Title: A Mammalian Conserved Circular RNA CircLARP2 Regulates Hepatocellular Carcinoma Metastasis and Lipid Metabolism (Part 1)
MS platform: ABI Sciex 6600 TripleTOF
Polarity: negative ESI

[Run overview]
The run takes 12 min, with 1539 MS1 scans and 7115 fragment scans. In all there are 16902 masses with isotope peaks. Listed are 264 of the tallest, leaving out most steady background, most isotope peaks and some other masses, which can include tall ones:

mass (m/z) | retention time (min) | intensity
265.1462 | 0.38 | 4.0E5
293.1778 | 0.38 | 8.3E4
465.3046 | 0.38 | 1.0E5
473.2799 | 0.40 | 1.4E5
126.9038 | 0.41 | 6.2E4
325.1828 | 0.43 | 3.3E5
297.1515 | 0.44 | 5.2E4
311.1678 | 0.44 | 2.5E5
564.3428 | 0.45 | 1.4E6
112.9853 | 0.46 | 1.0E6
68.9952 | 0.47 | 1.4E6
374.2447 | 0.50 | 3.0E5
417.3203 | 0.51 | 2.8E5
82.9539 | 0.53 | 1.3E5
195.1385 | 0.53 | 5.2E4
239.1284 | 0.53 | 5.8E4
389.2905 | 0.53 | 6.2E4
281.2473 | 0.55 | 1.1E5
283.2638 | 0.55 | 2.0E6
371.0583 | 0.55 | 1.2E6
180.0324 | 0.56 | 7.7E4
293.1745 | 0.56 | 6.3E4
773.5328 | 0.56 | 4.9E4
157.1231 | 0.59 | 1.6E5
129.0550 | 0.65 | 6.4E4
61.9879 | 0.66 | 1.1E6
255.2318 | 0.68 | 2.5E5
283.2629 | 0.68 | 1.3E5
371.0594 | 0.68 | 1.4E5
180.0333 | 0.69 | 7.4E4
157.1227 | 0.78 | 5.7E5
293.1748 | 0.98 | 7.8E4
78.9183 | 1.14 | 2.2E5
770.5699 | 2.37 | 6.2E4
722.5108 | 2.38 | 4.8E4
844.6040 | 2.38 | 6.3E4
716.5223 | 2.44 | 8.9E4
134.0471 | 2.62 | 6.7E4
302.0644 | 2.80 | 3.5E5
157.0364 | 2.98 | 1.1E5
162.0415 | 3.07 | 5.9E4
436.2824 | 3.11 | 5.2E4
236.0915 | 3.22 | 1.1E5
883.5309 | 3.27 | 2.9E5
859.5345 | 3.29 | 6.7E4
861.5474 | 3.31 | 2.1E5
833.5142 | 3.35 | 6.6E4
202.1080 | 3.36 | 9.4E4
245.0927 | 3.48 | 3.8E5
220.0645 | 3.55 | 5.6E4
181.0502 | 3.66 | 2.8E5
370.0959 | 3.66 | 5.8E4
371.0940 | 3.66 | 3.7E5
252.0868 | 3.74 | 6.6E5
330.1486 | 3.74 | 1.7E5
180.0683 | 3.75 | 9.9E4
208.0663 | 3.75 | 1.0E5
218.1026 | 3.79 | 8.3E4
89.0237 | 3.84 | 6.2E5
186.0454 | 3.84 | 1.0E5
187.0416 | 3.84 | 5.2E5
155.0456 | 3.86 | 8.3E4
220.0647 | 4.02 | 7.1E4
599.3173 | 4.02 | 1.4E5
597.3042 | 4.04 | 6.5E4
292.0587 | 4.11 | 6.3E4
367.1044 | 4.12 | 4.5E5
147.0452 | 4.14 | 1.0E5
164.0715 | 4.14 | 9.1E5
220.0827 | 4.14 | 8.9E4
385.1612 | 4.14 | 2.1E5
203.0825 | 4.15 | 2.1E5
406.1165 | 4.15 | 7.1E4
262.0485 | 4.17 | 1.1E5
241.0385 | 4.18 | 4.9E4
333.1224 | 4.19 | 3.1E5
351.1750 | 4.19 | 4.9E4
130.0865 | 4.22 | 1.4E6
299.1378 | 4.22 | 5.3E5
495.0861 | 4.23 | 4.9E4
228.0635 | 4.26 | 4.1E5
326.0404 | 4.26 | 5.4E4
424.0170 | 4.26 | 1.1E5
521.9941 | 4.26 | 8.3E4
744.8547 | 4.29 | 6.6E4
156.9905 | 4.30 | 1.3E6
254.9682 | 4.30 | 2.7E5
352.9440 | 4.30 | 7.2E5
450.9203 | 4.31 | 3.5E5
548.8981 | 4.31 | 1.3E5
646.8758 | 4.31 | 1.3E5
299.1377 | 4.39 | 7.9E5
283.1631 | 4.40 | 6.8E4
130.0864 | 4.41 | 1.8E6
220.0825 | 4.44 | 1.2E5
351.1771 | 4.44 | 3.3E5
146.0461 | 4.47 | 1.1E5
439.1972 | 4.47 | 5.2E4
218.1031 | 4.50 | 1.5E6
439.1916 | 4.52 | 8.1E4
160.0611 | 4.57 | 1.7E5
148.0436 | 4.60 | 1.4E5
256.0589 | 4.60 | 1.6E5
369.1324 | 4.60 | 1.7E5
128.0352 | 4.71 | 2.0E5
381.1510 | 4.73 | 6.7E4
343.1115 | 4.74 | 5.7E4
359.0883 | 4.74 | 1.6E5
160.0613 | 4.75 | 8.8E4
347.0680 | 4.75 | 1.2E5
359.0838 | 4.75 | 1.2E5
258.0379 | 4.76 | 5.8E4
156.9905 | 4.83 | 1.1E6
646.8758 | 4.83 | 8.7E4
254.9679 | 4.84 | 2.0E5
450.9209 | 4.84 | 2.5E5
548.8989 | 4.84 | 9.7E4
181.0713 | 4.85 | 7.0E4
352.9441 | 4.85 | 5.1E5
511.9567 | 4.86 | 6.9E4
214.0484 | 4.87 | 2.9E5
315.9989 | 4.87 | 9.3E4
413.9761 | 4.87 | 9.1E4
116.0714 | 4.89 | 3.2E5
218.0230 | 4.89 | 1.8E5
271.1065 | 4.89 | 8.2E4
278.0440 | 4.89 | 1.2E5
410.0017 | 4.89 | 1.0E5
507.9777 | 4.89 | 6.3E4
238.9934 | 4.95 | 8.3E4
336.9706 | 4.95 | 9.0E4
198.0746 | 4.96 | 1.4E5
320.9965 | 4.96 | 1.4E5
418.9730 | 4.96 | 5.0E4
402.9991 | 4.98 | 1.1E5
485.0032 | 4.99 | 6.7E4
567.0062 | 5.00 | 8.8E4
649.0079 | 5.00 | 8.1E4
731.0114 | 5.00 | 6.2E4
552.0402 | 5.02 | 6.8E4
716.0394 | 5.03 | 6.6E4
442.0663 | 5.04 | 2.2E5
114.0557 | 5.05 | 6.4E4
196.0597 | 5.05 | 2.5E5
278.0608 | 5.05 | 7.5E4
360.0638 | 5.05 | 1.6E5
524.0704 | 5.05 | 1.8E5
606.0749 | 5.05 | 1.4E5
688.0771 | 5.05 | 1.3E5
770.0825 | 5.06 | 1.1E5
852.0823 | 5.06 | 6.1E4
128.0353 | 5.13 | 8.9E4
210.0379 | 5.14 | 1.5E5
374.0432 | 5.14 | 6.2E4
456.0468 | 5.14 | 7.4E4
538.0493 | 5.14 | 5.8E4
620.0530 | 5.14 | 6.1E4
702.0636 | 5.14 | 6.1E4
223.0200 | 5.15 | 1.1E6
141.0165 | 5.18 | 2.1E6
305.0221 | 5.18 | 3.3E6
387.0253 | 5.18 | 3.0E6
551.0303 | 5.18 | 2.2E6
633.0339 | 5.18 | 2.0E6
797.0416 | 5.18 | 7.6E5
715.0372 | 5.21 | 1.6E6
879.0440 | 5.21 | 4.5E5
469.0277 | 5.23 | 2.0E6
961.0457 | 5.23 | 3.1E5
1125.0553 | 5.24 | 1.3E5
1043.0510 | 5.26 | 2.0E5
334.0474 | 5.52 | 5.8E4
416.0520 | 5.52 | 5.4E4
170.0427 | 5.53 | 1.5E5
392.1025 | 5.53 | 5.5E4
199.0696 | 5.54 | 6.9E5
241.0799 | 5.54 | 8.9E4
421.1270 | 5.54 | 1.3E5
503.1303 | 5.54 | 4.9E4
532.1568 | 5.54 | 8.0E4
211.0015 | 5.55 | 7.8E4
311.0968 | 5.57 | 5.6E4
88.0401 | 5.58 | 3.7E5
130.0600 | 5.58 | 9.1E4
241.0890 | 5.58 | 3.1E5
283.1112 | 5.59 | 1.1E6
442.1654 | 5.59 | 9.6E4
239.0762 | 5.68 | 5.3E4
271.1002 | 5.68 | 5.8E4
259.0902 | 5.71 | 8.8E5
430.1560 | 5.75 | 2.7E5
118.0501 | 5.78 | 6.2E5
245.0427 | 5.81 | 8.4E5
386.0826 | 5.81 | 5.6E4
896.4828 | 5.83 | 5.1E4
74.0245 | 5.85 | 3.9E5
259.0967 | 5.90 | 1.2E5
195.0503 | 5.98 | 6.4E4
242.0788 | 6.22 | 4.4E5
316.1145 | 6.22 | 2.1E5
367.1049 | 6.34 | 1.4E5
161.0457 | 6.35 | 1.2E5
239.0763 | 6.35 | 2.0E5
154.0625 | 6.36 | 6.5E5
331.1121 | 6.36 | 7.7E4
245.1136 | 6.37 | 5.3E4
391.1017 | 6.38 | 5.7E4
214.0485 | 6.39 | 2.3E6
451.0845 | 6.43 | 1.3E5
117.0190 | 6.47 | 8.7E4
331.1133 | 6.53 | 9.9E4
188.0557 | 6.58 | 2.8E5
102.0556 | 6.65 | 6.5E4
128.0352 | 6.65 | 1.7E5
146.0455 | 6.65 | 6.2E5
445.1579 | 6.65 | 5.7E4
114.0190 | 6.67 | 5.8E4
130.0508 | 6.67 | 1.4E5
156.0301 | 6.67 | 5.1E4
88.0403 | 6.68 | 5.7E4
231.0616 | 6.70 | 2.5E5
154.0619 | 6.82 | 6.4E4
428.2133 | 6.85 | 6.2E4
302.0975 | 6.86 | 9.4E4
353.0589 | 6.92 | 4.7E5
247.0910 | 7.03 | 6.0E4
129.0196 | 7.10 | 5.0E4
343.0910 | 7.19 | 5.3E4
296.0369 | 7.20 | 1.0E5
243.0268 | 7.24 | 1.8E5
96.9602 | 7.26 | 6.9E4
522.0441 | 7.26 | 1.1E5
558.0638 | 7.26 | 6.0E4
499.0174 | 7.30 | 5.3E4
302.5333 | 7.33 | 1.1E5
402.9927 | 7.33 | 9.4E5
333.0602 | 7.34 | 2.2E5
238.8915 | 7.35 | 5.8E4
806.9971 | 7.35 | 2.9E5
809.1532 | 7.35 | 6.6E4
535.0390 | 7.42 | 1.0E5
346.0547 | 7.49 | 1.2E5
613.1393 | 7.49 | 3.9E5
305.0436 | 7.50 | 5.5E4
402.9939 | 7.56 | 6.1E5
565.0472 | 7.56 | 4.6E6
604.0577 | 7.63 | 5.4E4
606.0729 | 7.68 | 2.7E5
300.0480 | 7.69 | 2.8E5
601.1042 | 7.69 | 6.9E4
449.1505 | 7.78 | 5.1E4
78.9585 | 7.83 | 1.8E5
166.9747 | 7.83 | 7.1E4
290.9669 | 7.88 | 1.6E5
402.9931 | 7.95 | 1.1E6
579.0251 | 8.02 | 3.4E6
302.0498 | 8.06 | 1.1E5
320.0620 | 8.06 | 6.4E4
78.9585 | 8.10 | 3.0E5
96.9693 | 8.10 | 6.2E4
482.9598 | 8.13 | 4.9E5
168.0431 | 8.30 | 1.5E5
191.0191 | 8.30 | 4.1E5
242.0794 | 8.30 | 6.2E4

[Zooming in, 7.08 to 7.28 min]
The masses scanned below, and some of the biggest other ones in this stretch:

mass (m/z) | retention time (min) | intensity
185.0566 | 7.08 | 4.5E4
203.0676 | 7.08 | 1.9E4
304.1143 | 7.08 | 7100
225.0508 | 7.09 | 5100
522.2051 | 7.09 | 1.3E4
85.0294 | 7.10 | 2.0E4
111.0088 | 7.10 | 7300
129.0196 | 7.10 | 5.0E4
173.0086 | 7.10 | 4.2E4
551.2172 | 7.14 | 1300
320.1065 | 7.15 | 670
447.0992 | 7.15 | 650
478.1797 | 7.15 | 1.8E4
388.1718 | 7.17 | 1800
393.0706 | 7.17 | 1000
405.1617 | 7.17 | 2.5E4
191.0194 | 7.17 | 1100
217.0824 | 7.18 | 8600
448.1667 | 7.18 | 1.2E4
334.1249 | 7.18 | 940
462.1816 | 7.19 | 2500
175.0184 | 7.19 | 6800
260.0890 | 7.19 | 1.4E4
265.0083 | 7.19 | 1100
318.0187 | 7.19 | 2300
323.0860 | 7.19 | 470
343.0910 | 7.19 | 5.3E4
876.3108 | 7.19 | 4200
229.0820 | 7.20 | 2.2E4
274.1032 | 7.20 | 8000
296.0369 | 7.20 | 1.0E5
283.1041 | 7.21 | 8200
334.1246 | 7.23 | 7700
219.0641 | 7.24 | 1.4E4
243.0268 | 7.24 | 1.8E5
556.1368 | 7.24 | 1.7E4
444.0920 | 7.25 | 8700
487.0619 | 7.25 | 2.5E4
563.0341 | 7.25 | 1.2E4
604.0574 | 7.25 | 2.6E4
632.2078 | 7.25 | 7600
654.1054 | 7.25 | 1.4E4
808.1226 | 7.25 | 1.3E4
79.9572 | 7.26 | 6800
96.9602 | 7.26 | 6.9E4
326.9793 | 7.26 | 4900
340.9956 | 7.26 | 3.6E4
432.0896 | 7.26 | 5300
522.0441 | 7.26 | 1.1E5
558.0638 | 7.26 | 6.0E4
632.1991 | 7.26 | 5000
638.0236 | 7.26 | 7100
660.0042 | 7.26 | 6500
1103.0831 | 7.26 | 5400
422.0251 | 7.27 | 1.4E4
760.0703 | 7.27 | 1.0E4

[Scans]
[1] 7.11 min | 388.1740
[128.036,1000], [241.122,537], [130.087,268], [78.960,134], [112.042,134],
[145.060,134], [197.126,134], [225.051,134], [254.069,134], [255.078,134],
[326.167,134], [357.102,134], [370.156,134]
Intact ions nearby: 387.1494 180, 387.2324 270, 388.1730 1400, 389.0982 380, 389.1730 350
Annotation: Tentatively CC(C)CC(NC(=O)CCC(N)C(=O)O)C(=O)NC(CCC(=O)O)C(=O)O or a related isomer (C16H27N3O8, [M-H]-). Likely class: Carboxylic acids and derivatives.
Peak formulas, by exact mass: 128.036: C5H6NO3-; 130.087: C6H12NO2-; 225.051: C9H9N2O5- (loss of C7H17NO3); 255.078: C14H11N2O3-

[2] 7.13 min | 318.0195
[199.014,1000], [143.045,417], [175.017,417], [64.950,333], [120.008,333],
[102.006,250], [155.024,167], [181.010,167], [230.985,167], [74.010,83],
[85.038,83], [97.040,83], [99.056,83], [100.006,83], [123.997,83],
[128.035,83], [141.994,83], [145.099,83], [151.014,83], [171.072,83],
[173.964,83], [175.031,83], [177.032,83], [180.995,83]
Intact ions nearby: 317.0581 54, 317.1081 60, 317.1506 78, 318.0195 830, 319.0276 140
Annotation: Likely Cystinylglycine, NC(CSSCC(N)C(=O)NCC(=O)O)C(=O)O or a close isomer (C8H15N3O5S2, [M+Na-2H]-). Likely class: Carboxylic acids and derivatives. Another ion of the same compound would help confirm this.
Peak formulas, by exact mass: 97.040: C4H5N2O-; 99.056: C4H7N2O-; 123.997: C4H2N3S-; 128.035: C5H6NO3- (loss of C3H7N2NaO2S2); 141.994: C3H5NNaO2S- (loss of C5H8N2O3S); 143.045: C3H8N2NaO3- (loss of C5H5NO2S2); 145.099: C6H13N2O2- (loss of C2NNaO3S2); 175.017: C3H8N2NaO3S- (loss of C5H5NO2S); 175.031: C7H8N2NaS- (loss of CH5NO5S); 177.032: C3H10N2NaO3S- (loss of C5H3NO2S); 180.995: C6H6NaO3S- (loss of C2H7N3O2S); 181.010: C4H9N2O2S2- (loss of C4H4NNaO3); 199.014: C5H8N2NaO3S- (loss of C3H5NO2S)

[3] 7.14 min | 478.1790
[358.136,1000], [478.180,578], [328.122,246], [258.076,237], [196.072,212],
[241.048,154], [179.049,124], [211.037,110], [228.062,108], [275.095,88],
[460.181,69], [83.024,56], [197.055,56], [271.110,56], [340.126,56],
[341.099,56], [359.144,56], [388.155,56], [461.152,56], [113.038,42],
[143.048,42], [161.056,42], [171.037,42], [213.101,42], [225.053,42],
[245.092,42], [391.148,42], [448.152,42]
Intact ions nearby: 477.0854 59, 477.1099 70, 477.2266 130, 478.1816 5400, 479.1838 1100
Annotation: Likely formula C17H29N5O11 ([M-H]-, ion C17H28N5O11-).
Peak formulas, by exact mass: 83.024: C3H3N2O-; 161.056: C5H9N2O4-; 179.049: C13H7O-; 196.072: C8H10N3O3-; 211.037: C8H7N2O5-; 225.053: C9H9N2O5-; 228.062: C8H10N3O5-; 241.048: C9H9N2O6-; 245.092: C13H13N2O3-; 271.110: C15H15N2O3-; 341.099: C14H17N2O8- (loss of C3H11N3O3); 391.148: C14H23N4O9- (loss of C3H5NO2); 461.152: C17H25N4O11- (loss of NH3); 478.180: precursor

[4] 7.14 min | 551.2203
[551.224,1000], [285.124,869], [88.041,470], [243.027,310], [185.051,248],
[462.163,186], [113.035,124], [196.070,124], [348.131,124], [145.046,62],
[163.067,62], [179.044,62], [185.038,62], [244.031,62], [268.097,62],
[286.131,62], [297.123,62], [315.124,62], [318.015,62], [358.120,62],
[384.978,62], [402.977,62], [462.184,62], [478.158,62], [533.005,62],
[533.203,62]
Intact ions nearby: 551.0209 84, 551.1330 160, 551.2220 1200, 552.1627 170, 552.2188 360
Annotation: Small ions: 113.035 C4H5N2O2-, 88.041 C3H6NO2-. Tentative formulas, best first: C21H35N4O13- 0.22. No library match.

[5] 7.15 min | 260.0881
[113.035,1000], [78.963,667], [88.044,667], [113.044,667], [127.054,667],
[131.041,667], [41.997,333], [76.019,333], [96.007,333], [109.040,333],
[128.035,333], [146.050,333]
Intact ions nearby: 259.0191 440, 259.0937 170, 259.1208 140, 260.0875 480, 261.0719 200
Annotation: Likely formula C9H15N3O6 ([M-H]-, ion C9H14N3O6-). Some main peaks are unassigned, so the spectrum may be mixed.

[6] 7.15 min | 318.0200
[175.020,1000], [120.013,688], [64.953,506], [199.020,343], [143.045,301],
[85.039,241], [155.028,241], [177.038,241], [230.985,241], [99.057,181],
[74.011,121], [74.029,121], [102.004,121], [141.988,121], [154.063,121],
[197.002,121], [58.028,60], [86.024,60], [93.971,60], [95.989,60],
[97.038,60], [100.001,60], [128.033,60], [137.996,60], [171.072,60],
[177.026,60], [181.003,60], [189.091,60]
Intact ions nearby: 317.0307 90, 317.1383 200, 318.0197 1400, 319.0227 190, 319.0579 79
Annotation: Likely Cystinylglycine, NC(CSSCC(N)C(=O)NCC(=O)O)C(=O)O or a close isomer (C8H15N3O5S2, [M+Na-2H]-). Likely class: Carboxylic acids and derivatives. Another ion of the same compound would help confirm this.
Peak formulas, by exact mass: 64.953: HS2-; 86.024: C3H4NO2-; 95.989: C2H3NNaS-; 97.038: C2H6N2NaO-; 99.057: C4H7N2O-; 100.001: CH3NNaO3-; 120.013: C3H6NO2S- (loss of C5H7N2NaO3S); 128.033: C3H7NNaO3- (loss of C5H6N2O2S2); 143.045: C3H8N2NaO3- (loss of C5H5NO2S2); 155.028: C6H7N2OS- (loss of C2H6NNaO4S); 199.020: C4H11N2O3S2- (loss of C4H2NNaO2)

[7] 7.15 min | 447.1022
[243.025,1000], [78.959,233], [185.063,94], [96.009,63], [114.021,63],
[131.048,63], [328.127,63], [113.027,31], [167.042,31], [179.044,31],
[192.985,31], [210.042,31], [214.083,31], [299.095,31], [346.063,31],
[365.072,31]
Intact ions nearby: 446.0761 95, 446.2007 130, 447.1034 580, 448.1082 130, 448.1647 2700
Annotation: No formula scored well. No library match.

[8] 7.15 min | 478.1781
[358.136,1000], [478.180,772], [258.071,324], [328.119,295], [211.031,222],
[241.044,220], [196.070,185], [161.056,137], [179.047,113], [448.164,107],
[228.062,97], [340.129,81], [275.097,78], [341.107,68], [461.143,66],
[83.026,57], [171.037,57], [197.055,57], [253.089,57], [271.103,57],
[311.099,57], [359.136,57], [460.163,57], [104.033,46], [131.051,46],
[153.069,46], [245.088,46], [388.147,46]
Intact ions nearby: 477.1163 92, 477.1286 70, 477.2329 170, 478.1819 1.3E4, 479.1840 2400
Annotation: Likely formula C17H29N5O11 ([M-H]-, ion C17H28N5O11-).
Peak formulas, by exact mass: 83.026: C3H3N2O-; 131.051: C9H7O-; 161.056: C5H9N2O4-; 179.047: C8H7N2O3-; 228.062: C8H10N3O5-; 258.071: C9H12N3O6-; 340.129: C13H18N5O6- (loss of C4H10O5); 341.107: C12H21O11- (loss of C5H7N5); 388.147: C14H22N5O8- (loss of C3H6O3); 478.180: precursor

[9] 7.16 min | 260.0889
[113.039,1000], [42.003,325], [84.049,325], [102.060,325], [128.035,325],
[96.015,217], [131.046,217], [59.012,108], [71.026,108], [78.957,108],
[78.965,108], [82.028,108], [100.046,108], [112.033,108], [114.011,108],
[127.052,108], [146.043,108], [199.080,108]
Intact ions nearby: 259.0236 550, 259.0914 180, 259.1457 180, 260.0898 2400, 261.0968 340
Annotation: The ion is C9H14N3O6-.

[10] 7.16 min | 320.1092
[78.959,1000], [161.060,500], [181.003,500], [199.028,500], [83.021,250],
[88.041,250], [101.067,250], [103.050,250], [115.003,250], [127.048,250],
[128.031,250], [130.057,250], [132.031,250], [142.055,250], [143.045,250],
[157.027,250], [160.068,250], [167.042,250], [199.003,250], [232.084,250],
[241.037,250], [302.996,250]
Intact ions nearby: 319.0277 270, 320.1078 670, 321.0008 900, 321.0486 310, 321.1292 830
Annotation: Best ion formula, uncertain: C11H18N3O8-. Another ion of the same compound would help confirm this.

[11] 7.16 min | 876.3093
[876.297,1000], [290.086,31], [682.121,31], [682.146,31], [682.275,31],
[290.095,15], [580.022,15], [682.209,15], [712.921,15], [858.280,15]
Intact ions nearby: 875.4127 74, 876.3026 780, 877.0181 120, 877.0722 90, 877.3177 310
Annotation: Best ion formula, uncertain: C33H54N3O24-.
Chance of each structure for C33H55N3O24 [M-H]-: CC(=O)NC1C(OC2C(CO)OC(OC3C(O)C(CO)OC(O)C3NC(C)=O)C(O)C2OC2(C(=O)O)CC(O)C(NC(C)=O)C(C(O)C(O)CO)O2)OC(CO)C(O)C1O, p=0.20; alpha-Neu5Ac-(2->3)-Gal-(1->3)-[beta-GlcNAc-(1->6)]-GalNAc, CC(=O)NC1C(OCC2OC(O)C(NC(C)=O)C(OC3OC(CO)C(O)C(OC4(C(=O)O)CC(O)C(NC(C)=O)C(C(O)C(O)CO)O4)C3O)C2O)OC(CO)C(O)C1O, p=0.06; something else, p=0.74
Peak formulas, by exact mass: 682.146: C20H32N3O23- (loss of C13H22O); 682.209: C23H40NO22- (loss of C10H14N2O2)

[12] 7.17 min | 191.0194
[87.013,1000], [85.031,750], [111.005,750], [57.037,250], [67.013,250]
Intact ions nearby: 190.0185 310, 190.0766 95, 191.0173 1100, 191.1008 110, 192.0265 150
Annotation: The ion is C6H7O7-. Some main peaks are unassigned, so the spectrum may be mixed.

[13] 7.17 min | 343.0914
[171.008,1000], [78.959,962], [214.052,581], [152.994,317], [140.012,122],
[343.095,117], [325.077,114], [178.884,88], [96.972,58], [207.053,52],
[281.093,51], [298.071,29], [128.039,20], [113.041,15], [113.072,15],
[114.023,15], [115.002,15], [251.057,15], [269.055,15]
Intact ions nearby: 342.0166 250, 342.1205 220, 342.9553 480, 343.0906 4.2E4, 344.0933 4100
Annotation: Likely formula C10H21N2O9P ([M-H]-, ion C10H20N2O9P-). Likely class: Carboxylic acids and derivatives.
Chance of each structure for C10H21N2O9P [M-H]-: NC(CCC(=O)NCCOP(=O)(O)OCC(O)CO)C(=O)O (in silico), p=0.20; NC(=O)CCC(NCCOP(=O)(O)OCC(O)CO)C(=O)O (in silico), p=0.03; something else, p=0.77
Peak formulas, by exact mass: 78.959: O3P-; 140.012: C2H7NO4P-; 281.093: C9H18N2O6P- (loss of CH2O3); 343.095: precursor

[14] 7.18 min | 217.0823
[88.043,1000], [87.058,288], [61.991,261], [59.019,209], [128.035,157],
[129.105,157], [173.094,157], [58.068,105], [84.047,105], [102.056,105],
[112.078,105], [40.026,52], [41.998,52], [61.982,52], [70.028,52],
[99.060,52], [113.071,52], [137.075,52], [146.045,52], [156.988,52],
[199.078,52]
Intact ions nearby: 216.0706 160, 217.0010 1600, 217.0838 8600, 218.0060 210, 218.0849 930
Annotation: Best ion formula, uncertain: C8H13N2O5-. A better scan would help confirm this. Some main peaks are unassigned, so the spectrum may be mixed.

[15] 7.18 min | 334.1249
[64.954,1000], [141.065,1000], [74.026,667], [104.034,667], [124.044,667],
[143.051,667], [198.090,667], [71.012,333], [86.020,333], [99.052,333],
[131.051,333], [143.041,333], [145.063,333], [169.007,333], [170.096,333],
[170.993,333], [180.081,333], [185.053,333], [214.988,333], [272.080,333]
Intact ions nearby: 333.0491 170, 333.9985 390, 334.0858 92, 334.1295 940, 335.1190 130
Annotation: Best ion formula, uncertain: C12H20N3O8-.

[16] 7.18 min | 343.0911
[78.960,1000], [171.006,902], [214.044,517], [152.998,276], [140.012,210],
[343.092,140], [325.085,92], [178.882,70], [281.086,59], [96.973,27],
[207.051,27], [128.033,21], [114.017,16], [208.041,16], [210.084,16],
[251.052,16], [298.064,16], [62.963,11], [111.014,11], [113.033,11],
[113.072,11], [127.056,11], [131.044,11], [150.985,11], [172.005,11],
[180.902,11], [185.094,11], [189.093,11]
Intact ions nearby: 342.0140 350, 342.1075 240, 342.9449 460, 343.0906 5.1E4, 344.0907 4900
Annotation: Likely formula C10H21N2O9P ([M-H]-, ion C10H20N2O9P-).

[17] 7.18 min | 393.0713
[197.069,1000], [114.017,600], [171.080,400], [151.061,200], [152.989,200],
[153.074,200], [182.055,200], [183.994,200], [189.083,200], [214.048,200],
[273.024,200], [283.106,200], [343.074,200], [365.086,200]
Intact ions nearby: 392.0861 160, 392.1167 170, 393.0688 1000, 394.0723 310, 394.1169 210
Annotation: Tentative formulas, best first: C18H15F2N2O4S- 0.08. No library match.

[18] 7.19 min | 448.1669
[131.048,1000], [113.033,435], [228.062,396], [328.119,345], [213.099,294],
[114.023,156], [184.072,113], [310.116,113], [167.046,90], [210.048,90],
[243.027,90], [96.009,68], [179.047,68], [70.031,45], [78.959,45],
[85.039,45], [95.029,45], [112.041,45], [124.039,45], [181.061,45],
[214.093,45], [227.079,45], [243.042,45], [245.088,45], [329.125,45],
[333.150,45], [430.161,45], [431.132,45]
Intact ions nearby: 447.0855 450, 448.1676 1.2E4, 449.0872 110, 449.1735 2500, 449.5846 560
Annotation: Likely formula C16H27N5O10 ([M-H]-, ion C16H26N5O10-). A better scan would help confirm this.
Peak formulas, by exact mass: 70.031: C3H4NO-; 96.009: C4H2NO2-; 112.041: C5H6NO2-; 167.046: C7H7N2O3-; 179.047: C8H7N2O3-; 181.061: C8H9N2O3-; 184.072: C7H10N3O3-; 228.062: C8H10N3O5-; 243.027: C8H7N2O7-; 243.042: C12H7N2O4-; 430.161: C16H24N5O9- (loss of H2O)

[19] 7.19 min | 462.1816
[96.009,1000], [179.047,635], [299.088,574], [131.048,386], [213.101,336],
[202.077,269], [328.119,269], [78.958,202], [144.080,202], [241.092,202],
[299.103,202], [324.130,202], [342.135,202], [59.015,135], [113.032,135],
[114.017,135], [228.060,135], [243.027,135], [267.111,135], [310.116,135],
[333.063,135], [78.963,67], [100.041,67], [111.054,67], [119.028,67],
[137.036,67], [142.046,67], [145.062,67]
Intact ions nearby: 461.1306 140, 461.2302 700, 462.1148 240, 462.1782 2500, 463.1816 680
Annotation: Small ions: 100.041 C4H6NO2-, 59.015 C2H3O2-. No formula scored well. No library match.

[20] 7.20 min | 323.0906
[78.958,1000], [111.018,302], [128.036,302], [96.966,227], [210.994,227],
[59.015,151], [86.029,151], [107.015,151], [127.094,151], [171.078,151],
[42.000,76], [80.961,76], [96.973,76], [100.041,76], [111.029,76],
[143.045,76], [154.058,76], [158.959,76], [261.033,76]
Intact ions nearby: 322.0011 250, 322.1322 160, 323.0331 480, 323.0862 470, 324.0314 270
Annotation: Appears at about the same time as scan 5, and together they fit one molecule, C9H15N3O6, as [M-H]- there and [M+NO3]- here. Without that clue: Small ions: 100.041 C4H6NO2-, 59.015 C2H3O2-. No formula scored well. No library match.

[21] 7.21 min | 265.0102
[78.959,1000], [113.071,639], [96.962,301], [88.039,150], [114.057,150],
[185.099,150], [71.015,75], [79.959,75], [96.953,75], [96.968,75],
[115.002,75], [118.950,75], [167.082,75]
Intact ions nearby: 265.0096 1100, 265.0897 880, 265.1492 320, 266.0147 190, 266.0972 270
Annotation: The ion is C6H11NaO8P-. Another ion of the same compound would help confirm this. The spectrum may be mixed.

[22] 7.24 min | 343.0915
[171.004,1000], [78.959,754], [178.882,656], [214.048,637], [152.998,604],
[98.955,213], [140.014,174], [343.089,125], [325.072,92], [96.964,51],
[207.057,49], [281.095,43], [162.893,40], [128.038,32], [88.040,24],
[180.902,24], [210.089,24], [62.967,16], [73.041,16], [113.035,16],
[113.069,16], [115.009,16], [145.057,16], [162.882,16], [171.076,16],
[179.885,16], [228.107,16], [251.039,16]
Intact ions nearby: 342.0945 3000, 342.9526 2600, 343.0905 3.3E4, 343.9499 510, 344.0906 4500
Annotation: Likely formula C10H21N2O9P ([M-H]-, ion C10H20N2O9P-). Likely class: Carboxylic acids and derivatives. A better scan would help confirm this.
Chance of each structure for C10H21N2O9P [M-H]-: NC(CCC(=O)NCCOP(=O)(O)OCC(O)CO)C(=O)O (in silico), p=0.18; NC(=O)CCC(NCCOP(=O)(O)OCC(O)CO)C(=O)O (in silico), p=0.03; something else, p=0.79
Peak formulas, by exact mass: 78.959: O3P-; 171.004: C5H3N2O5-; 214.048: C5H13NO6P- (loss of C5H7NO3); 343.089: precursor

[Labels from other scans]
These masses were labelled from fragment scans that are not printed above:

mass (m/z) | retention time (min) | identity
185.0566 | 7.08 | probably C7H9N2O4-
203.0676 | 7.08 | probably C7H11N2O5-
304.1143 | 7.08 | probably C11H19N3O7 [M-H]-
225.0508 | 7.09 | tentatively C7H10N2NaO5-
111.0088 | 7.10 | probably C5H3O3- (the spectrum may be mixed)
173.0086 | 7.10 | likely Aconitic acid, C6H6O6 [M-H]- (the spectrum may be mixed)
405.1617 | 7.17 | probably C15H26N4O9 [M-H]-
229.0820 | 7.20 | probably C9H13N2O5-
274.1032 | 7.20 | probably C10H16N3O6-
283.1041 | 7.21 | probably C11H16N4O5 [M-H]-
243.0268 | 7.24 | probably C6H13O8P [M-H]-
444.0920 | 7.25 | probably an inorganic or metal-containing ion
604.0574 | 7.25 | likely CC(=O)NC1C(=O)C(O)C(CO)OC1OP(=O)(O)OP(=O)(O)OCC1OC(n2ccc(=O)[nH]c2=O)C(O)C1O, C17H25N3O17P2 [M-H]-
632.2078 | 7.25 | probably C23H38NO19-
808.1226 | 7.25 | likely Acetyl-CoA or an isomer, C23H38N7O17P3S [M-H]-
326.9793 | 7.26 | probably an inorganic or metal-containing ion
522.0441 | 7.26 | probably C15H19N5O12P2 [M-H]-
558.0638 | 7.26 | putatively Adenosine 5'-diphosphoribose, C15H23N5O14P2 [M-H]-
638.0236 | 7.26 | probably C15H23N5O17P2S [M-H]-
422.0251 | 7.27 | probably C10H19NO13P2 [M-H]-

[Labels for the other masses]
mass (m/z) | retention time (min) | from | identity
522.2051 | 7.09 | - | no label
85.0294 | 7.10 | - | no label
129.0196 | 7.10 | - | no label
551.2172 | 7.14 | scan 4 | no label
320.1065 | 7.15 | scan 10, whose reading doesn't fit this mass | no label
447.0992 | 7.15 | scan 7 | no label
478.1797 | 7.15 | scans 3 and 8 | probably C17H29N5O11 [M-H]-
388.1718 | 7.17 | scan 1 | tentatively CC(C)CC(NC(=O)CCC(N)C(=O)O)C(=O)NC(CCC(=O)O)C(=O)O or an isomer, C16H27N3O8 [M-H]-
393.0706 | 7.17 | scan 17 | no label
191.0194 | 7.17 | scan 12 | probably C6H7O7- (the spectrum may be mixed)
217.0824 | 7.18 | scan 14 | tentatively C8H13N2O5- (the spectrum may be mixed)
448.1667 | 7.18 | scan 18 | probably C16H27N5O10 [M-H]-
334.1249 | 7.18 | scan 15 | tentatively C12H20N3O8-
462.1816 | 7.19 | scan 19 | no label
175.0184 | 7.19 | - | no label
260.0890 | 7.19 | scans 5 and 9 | probably C9H15N3O6 [M-H]- (the spectrum may be mixed)
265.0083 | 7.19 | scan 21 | probably C6H11NaO8P- (the spectrum may be mixed)
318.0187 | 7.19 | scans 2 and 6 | likely Cystinylglycine or an isomer, C8H15N3O5S2 [M+Na-2H]-
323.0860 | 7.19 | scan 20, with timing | probably [M+NO3]- of the molecule that gives 260.0890 (C9H15N3O6)
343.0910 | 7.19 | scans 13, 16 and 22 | probably C10H21N2O9P [M-H]-
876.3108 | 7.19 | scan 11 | tentatively C33H54N3O24-
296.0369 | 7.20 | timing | probably [M-H]- of the molecule that gives 318.0187 (likely Cystinylglycine or an isomer)
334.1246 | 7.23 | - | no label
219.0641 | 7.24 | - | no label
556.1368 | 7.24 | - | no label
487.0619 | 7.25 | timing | probably [2M-H]- of the molecule that gives 243.0268 (C6H13O8P)
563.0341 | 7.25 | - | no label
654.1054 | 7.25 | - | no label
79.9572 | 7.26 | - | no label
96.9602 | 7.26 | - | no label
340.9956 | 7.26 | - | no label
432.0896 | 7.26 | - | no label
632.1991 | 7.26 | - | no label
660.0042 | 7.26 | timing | probably [M+Na-2H]- of the molecule that gives 638.0236 (C15H23N5O17P2S)
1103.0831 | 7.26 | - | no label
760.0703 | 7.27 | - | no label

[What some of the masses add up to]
- At 7.19 min, 2 masses probably come from one molecule, likely Cystinylglycine or an isomer (C8H15N3O5S2): 318.0187 [M+Na-2H]- and 296.0369 [M-H]-.
- At 7.19 min, 2 masses probably come from one molecule, C9H15N3O6: 260.0890 [M-H]- and 323.0860 [M+NO3]-.
- At 7.24 min, 2 masses probably come from one molecule, C6H13O8P: 243.0268 [M-H]- and 487.0619 [2M-H]-.
- At 7.26 min, 2 masses probably come from one molecule, C15H23N5O17P2S: 638.0236 [M-H]- and 660.0042 [M+Na-2H]-.